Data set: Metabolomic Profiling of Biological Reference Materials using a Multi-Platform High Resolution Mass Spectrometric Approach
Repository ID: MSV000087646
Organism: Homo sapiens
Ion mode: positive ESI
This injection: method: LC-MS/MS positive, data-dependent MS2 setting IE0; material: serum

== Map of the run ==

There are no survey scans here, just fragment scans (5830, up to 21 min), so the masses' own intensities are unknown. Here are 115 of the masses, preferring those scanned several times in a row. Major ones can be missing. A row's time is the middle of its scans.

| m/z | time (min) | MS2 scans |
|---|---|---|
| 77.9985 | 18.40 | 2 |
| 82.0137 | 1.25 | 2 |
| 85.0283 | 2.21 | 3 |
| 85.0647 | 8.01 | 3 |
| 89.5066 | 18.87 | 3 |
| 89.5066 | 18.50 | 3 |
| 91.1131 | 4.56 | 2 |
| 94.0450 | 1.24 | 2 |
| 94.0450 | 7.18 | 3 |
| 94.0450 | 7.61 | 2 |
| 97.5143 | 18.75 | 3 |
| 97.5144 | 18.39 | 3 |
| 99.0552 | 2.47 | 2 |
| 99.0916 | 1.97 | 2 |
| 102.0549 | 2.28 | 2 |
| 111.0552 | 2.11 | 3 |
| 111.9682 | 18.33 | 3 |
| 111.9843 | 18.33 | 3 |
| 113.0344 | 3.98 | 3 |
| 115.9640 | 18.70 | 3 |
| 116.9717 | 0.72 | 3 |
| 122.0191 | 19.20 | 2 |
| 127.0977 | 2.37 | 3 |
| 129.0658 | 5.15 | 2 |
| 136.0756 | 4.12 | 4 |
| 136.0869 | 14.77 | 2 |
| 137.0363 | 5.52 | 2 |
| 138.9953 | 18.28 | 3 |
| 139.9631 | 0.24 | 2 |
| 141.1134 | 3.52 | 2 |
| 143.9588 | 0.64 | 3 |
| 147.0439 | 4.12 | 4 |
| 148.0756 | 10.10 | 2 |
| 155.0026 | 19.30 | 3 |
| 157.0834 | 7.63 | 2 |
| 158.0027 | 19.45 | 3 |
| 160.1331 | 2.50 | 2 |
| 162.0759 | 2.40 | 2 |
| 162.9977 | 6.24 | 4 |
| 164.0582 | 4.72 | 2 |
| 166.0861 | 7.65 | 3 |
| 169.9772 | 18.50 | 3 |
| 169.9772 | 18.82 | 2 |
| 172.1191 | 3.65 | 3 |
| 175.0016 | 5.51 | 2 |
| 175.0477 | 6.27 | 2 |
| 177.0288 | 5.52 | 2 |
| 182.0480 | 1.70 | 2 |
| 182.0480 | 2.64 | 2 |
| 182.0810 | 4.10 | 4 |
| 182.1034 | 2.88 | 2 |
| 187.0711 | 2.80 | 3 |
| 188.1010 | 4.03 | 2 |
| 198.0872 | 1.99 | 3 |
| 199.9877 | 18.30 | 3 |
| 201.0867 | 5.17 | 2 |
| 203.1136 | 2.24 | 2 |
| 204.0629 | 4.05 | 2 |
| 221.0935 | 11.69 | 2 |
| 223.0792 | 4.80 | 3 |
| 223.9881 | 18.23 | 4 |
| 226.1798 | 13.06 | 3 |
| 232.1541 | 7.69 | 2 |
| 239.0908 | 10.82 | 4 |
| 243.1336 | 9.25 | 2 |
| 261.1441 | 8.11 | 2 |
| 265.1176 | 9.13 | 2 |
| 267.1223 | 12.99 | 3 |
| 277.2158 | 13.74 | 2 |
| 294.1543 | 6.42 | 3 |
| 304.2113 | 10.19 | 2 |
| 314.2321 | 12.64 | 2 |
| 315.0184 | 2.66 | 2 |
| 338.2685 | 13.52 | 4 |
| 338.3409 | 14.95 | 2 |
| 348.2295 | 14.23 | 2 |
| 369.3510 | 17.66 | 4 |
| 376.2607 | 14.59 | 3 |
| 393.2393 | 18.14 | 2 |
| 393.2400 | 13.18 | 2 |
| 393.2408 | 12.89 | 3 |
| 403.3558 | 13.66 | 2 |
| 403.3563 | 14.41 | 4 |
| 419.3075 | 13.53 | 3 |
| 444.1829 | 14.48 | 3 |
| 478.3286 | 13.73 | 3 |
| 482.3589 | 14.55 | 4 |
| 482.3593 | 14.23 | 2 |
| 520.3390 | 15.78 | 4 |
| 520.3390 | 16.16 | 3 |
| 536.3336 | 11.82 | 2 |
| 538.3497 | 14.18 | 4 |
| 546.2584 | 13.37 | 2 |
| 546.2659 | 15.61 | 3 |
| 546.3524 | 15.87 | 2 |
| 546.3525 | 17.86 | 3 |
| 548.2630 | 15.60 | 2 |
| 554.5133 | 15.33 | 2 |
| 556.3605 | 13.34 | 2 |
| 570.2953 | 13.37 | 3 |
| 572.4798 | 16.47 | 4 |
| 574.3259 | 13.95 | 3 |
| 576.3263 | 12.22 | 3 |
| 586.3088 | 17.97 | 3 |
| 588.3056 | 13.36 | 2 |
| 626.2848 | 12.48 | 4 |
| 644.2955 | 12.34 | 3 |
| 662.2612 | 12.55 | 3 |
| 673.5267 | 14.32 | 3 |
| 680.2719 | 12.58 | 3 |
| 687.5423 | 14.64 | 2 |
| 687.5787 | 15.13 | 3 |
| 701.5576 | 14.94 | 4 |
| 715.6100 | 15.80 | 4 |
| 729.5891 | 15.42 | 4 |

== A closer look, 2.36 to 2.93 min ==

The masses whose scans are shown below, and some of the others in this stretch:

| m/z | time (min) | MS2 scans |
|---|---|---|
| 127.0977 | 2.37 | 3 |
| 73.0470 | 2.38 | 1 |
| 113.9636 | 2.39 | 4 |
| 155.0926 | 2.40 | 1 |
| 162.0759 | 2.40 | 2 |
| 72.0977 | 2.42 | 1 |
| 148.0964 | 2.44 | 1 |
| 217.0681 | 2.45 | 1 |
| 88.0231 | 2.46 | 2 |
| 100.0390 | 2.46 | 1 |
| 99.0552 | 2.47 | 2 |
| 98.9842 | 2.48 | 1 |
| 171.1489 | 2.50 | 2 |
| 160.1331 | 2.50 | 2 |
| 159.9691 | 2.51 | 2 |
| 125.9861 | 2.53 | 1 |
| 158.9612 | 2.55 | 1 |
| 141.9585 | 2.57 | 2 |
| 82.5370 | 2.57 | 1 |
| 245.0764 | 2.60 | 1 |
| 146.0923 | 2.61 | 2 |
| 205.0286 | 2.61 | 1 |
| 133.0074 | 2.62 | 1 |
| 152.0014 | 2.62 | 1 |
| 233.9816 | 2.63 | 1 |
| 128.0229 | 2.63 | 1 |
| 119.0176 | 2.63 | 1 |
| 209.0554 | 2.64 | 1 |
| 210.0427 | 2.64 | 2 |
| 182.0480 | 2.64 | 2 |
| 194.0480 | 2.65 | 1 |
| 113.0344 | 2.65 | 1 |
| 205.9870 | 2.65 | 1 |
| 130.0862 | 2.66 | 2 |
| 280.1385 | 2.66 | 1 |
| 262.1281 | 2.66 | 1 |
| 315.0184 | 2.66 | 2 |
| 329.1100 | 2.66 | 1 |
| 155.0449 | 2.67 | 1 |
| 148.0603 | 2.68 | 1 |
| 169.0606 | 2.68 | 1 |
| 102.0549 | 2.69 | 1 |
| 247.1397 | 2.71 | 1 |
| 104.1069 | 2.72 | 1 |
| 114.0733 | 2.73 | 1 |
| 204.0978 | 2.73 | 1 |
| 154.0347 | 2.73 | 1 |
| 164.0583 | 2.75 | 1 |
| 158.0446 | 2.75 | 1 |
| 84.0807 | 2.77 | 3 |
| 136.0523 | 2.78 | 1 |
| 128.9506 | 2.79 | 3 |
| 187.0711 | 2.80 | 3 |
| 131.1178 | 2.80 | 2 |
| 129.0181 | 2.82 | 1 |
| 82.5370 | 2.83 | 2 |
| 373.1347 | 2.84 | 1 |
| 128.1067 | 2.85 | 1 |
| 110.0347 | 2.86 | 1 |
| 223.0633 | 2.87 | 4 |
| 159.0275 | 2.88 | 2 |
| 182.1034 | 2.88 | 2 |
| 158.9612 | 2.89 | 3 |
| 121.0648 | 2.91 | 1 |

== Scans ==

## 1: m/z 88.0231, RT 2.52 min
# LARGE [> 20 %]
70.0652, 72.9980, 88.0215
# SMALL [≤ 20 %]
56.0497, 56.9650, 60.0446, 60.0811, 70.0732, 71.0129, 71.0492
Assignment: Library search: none. Formula: undetermined. Small ions: 56.0497 C3H6N+.

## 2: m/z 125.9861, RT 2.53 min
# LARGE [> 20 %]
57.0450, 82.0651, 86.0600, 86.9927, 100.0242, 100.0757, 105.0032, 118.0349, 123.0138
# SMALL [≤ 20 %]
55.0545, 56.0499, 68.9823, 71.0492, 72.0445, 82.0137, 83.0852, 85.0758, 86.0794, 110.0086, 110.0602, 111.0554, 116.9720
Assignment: Reads as magnesium adduct ion (MgC3H4NOS+). Confidence 0.63.

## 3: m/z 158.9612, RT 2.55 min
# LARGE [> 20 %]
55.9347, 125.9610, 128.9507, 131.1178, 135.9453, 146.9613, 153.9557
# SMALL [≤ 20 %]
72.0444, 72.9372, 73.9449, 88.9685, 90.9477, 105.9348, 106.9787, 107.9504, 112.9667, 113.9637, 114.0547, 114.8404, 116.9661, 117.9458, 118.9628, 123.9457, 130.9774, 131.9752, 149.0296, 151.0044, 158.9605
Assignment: Reads as inorganic or metal-containing ion. Confidence 0.80.

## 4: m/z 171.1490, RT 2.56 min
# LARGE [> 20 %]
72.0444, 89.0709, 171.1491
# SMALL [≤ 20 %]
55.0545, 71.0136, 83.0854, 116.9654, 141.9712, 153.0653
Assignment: C9H19N2O+; most likely C9H18N2O as [M+H]+. No structure assigned. Confidence 0.90.
Peaks:
  m/z 72.0444 C3H6NO+ (C6H13N lost)
  m/z 83.0854 C6H11+ (C3H8N2O lost)
  m/z 89.0709 C3H9N2O+ (C6H10 lost)
  m/z 171.1491 C9H19N2O+ (precursor)
Ranked candidates for C9H18N2O [M+H]+:
  3-Cyclohexyl-1,1-dimethylurea, CN(C)C(=O)NC1CCCCC1: 28%
  other: 72%

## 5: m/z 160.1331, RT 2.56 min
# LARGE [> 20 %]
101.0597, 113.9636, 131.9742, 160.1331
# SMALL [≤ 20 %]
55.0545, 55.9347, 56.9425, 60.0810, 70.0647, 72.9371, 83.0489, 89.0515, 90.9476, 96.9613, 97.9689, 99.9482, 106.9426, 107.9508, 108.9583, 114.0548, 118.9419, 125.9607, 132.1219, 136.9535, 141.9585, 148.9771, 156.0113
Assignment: Best ion formula, uncertain: C8H18NO2+. Much of the strong signal is not assigned to this ion.

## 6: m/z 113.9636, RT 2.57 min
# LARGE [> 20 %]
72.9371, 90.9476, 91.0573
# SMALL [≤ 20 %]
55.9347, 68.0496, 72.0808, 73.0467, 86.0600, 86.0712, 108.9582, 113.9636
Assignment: Reads as iron adduct ion (FeC2H4NO+). Confidence 0.97.

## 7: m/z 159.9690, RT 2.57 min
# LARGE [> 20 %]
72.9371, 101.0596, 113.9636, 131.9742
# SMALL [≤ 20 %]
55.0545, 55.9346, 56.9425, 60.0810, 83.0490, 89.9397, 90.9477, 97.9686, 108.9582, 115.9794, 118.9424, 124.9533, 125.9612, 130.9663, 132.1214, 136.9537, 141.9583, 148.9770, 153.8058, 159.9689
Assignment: Reads as inorganic or metal-containing ion. Confidence 0.80.

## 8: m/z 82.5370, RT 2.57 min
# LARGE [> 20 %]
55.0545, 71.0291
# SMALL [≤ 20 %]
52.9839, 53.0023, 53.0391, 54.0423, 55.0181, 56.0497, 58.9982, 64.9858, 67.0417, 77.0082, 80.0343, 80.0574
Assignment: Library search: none. Formula: undetermined.

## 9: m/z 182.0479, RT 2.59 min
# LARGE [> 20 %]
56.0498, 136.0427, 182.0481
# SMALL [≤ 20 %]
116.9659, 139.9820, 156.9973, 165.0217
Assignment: The ion is C5H12NO4S+. Confidence 1.00. Likely class: Carboxylic acids and derivatives. May be an in-source fragment.
Peaks:
  m/z 56.0498 C3H6N+
  m/z 136.0427 C4H10NO2S+ (CH2O2 lost)
  m/z 182.0481 C5H12NO4S+ (precursor)

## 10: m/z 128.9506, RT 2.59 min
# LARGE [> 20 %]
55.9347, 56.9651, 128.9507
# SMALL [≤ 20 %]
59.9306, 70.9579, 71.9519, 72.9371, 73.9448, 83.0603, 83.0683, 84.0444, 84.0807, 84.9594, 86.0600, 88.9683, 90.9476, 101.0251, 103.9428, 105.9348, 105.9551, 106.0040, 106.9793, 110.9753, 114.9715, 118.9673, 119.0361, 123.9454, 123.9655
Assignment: Reads as inorganic or metal-containing ion. Confidence 0.80.

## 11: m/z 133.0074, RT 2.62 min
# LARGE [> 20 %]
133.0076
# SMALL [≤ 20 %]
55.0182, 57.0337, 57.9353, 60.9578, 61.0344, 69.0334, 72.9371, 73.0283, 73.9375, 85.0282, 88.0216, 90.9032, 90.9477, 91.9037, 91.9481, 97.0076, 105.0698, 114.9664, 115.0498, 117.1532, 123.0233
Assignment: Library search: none. Formula: undetermined. Small ions: 73.0283 C3H5O2+, 57.0337 C3H5O+, 55.0182 C3H3O+.

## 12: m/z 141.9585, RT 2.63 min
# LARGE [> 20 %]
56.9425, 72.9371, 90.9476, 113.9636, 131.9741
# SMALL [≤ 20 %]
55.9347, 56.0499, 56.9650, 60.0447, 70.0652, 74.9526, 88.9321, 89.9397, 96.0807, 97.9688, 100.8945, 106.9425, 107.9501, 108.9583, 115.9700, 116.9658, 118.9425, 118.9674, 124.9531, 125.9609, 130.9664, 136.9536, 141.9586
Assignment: Reads as inorganic or metal-containing ion. Confidence 0.80.

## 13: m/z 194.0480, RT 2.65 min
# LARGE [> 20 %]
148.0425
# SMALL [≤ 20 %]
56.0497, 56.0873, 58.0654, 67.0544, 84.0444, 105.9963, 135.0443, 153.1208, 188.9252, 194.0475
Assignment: C6H12NO4S+; most likely C6H11NO4S as [M+H]+. No structure assigned. Confidence 0.90. Likely class: Carboxylic acids and derivatives.
Peaks:
  m/z 56.0497 C3H6N+
  m/z 58.0654 C3H8N+
  m/z 67.0544 C5H7+
  m/z 84.0444 C4H6NO+
  m/z 105.9963 C2H4NO2S+ (C4H8O2 lost)
  m/z 148.0425 C5H10NO2S+ (CH2O2 lost)
  m/z 194.0475 C6H12NO4S+ (precursor)
Ranked candidates for C6H11NO4S [M+H]+:
  2-amino-3-prop-2-enylsulfonylpropanoic acid, C=CCS(=O)(=O)CC(N)C(=O)O (in silico): 7%
  5-methyl-1,1-dioxo-1,4-thiazinane-3-carboxylic acid, CC1CS(=O)(=O)CC(C(=O)O)N1: 3%
  other: 90%

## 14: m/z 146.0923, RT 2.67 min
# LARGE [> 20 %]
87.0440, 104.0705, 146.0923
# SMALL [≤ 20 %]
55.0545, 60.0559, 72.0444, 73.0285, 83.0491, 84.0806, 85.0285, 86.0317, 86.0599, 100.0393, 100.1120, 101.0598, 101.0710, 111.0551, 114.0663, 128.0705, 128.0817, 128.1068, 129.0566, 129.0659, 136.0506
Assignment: C5H12N3O2+; most likely C5H11N3O2 as [M+H]+. No structure assigned. Confidence 0.94.
Peaks:
  m/z 86.0599 C4H8NO+ (CH4N2O lost)
  m/z 87.0440 C4H7O2+ (CH5N3 lost)
  m/z 100.0393 C4H6NO2+ (CH6N2 lost)
  m/z 104.0705 C4H10NO2+ (CH2N2 lost)
  m/z 111.0551 C5H7N2O+ (H2O + NH3 lost)
  m/z 128.0817 C5H10N3O+ (H2O lost)
  m/z 129.0659 C5H9N2O2+ (NH3 lost)
  m/z 146.0923 C5H12N3O2+ (precursor)
Ranked candidates for C5H11N3O2 [M+H]+:
  4-guanidinobutanoic acid, NC(N)=NCCCC(=O)O: 22%
  other: 78%

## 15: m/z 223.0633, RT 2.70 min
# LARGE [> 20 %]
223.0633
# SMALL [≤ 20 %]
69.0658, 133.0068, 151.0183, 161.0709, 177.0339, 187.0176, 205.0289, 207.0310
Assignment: Reads as siloxane background ion. A better scan would help confirm this. Confidence 0.93.

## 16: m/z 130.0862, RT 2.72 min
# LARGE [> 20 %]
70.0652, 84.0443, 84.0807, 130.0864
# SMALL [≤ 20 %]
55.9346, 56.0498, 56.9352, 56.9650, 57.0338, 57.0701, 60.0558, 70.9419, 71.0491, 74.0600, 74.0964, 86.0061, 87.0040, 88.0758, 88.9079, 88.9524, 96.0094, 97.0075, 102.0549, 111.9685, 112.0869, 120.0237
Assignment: The ion is C6H12NO2+. May be an in-source fragment. Confidence 0.99.
Peaks:
  m/z 56.0498 C3H6N+ (C3H6O2 lost)
  m/z 70.0652 C4H8N+ (C2H4O2 lost)
  m/z 71.0491 C4H7O+ (C2H5NO lost)
  m/z 84.0443 C4H6NO+ (C2H6O lost)
  m/z 84.0807 C5H10N+ (CH2O2 lost)
  m/z 130.0864 C6H12NO2+ (precursor)

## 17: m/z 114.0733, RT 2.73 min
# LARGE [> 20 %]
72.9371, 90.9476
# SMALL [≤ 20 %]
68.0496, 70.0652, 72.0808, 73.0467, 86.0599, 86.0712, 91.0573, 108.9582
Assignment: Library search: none. Formula: undetermined.

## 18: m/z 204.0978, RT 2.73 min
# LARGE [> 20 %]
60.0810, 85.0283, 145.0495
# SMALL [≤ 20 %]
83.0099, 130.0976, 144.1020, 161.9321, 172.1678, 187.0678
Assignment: The ion is C7H14N3O4+. Another ion of the same compound would help confirm this. Confidence 0.92.
Peaks:
  m/z 60.0810 C3H10N+
  m/z 85.0283 C4H5O2+
  m/z 145.0495 C6H9O4+ (CH5N3 lost)

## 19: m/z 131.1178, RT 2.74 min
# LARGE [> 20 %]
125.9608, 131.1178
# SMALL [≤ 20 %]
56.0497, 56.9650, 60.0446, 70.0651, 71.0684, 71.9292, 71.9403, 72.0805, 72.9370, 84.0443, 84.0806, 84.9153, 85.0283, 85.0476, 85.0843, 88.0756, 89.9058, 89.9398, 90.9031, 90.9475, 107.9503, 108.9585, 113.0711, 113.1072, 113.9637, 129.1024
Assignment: Best ion formula, uncertain: C6H15N2O+.

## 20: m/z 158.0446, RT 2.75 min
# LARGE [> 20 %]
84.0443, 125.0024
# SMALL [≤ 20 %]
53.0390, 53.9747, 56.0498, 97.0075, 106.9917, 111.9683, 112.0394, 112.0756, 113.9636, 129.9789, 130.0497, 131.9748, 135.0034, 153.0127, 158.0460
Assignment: The ion is C6H8NO4+. Confidence 0.93.
Peaks:
  m/z 84.0443 C4H6NO+ (C2H2O3 lost)
  m/z 112.0394 C5H6NO2+ (CH2O2 lost)
  m/z 130.0497 C5H8NO3+ (CO lost)
  m/z 158.0460 C6H8NO4+ (precursor)
Ranked candidates:
  2-amino-5-formyloxy-5-oxopentanoic acid, NC(CCC(=O)OC=O)C(=O)O as [M+H-H2O]+: 18%
  2-oxo-2-(5-oxopyrrolidin-2-yl)acetic acid, O=C1CCC(C(=O)C(=O)O)N1 as [M+H]+: 4%
  other: 78%

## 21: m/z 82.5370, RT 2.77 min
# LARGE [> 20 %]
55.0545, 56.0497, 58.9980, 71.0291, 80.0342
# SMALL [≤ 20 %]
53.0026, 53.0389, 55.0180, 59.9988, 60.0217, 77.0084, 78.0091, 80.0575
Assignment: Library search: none. Formula: undetermined.

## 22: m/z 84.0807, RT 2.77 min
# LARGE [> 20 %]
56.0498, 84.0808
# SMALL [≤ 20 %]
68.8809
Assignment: Best ion formula, uncertain: C5H10N+. Confidence 0.72.
Peaks:
  m/z 56.0498 C3H6N+ (C2H4 lost)
  m/z 84.0808 C5H10N+ (precursor)

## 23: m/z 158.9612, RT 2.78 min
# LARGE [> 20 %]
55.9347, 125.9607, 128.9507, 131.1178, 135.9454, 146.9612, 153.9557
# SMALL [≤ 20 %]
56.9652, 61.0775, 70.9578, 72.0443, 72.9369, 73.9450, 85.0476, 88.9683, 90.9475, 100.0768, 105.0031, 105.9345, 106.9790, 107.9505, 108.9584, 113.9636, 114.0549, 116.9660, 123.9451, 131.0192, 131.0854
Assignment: Reads as inorganic or metal-containing ion. Confidence 0.80.

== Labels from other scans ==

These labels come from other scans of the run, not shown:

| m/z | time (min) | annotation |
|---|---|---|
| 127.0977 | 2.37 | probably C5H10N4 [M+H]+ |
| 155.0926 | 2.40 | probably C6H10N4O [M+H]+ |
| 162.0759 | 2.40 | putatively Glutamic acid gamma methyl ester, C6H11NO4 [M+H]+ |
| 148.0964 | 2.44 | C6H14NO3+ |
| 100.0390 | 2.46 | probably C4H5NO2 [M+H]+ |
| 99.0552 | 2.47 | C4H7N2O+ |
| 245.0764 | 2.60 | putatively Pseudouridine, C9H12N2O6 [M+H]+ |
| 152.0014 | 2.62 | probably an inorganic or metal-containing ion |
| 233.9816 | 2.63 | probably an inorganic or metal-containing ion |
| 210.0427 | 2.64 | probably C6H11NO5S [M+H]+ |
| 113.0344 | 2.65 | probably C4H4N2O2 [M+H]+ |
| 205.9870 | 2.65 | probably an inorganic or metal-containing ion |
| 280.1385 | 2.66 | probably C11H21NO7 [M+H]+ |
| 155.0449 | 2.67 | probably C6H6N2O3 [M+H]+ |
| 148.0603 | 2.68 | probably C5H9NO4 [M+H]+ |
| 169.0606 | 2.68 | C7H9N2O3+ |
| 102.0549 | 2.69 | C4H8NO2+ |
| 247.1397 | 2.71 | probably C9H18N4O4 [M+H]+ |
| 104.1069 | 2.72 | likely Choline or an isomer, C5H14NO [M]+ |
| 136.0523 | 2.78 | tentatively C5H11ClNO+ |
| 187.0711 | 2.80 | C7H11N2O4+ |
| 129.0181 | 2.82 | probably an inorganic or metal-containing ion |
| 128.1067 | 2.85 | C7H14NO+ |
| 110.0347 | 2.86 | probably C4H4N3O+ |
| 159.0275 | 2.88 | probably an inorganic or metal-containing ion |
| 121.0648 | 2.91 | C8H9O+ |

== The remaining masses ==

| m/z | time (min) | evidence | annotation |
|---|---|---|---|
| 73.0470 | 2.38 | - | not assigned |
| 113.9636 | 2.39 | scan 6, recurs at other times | probably an iron adduct ion (perhaps background, or a peak's tail) |
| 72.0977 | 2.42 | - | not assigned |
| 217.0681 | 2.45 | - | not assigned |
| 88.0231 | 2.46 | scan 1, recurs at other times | not assigned (perhaps background, or a peak's tail) |
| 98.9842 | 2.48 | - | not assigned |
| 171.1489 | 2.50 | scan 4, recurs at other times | probably C9H18N2O [M+H]+ (perhaps background, or a peak's tail) |
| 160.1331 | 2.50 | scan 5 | tentatively C8H18NO2+ (the spectrum may be mixed) |
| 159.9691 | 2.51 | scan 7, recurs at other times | probably an inorganic or metal-containing ion (perhaps background, or a peak's tail) |
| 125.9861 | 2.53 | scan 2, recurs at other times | probably a magnesium adduct ion (perhaps background, or a peak's tail) |
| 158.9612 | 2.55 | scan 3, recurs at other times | probably an inorganic or metal-containing ion (perhaps background, or a peak's tail) |
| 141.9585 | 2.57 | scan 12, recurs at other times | probably an inorganic or metal-containing ion (perhaps background, or a peak's tail) |
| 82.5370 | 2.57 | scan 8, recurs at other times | not assigned (perhaps background, or a peak's tail) |
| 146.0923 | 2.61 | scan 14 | probably C5H11N3O2 [M+H]+ |
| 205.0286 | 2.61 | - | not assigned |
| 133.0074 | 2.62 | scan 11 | not assigned |
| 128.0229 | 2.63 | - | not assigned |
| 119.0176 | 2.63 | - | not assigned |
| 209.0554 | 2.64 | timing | probably [M+H-2H2O]+ of the molecule that gives 245.0764 (putatively Pseudouridine) |
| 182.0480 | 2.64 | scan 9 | C5H12NO4S+ |
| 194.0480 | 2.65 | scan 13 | probably C6H11NO4S [M+H]+ |
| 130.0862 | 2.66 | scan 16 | C6H12NO2+ |
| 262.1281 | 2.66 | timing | probably [M+H-H2O]+ of the molecule that gives 280.1385 (C11H21NO7) |
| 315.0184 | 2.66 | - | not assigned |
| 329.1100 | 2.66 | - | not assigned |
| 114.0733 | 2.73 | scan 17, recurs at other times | not assigned (perhaps background, or a peak's tail) |
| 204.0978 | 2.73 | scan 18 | probably C7H14N3O4+ |
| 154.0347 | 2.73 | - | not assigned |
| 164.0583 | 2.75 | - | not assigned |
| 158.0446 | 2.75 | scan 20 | C6H8NO4+ |
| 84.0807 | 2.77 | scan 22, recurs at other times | tentatively C5H10N+ (perhaps background, or a peak's tail) |
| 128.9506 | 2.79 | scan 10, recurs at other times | probably an inorganic or metal-containing ion (perhaps background, or a peak's tail) |
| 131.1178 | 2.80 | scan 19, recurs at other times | tentatively C6H15N2O+ (perhaps background, or a peak's tail) |
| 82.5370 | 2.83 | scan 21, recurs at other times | not assigned (perhaps background, or a peak's tail) |
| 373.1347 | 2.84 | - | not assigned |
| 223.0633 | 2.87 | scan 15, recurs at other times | probably a siloxane background ion (perhaps background, or a peak's tail) |
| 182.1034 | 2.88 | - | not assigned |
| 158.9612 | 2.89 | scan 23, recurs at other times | probably an inorganic or metal-containing ion (perhaps background, or a peak's tail) |

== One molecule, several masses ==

- At 2.60 min, 2 masses probably come from one molecule, putatively Pseudouridine (C9H12N2O6): 245.0764 [M+H]+ and 209.0554 [M+H-2H2O]+.
- At 2.66 min, 2 masses probably come from one molecule, C11H21NO7: 280.1385 [M+H]+ and 262.1281 [M+H-H2O]+.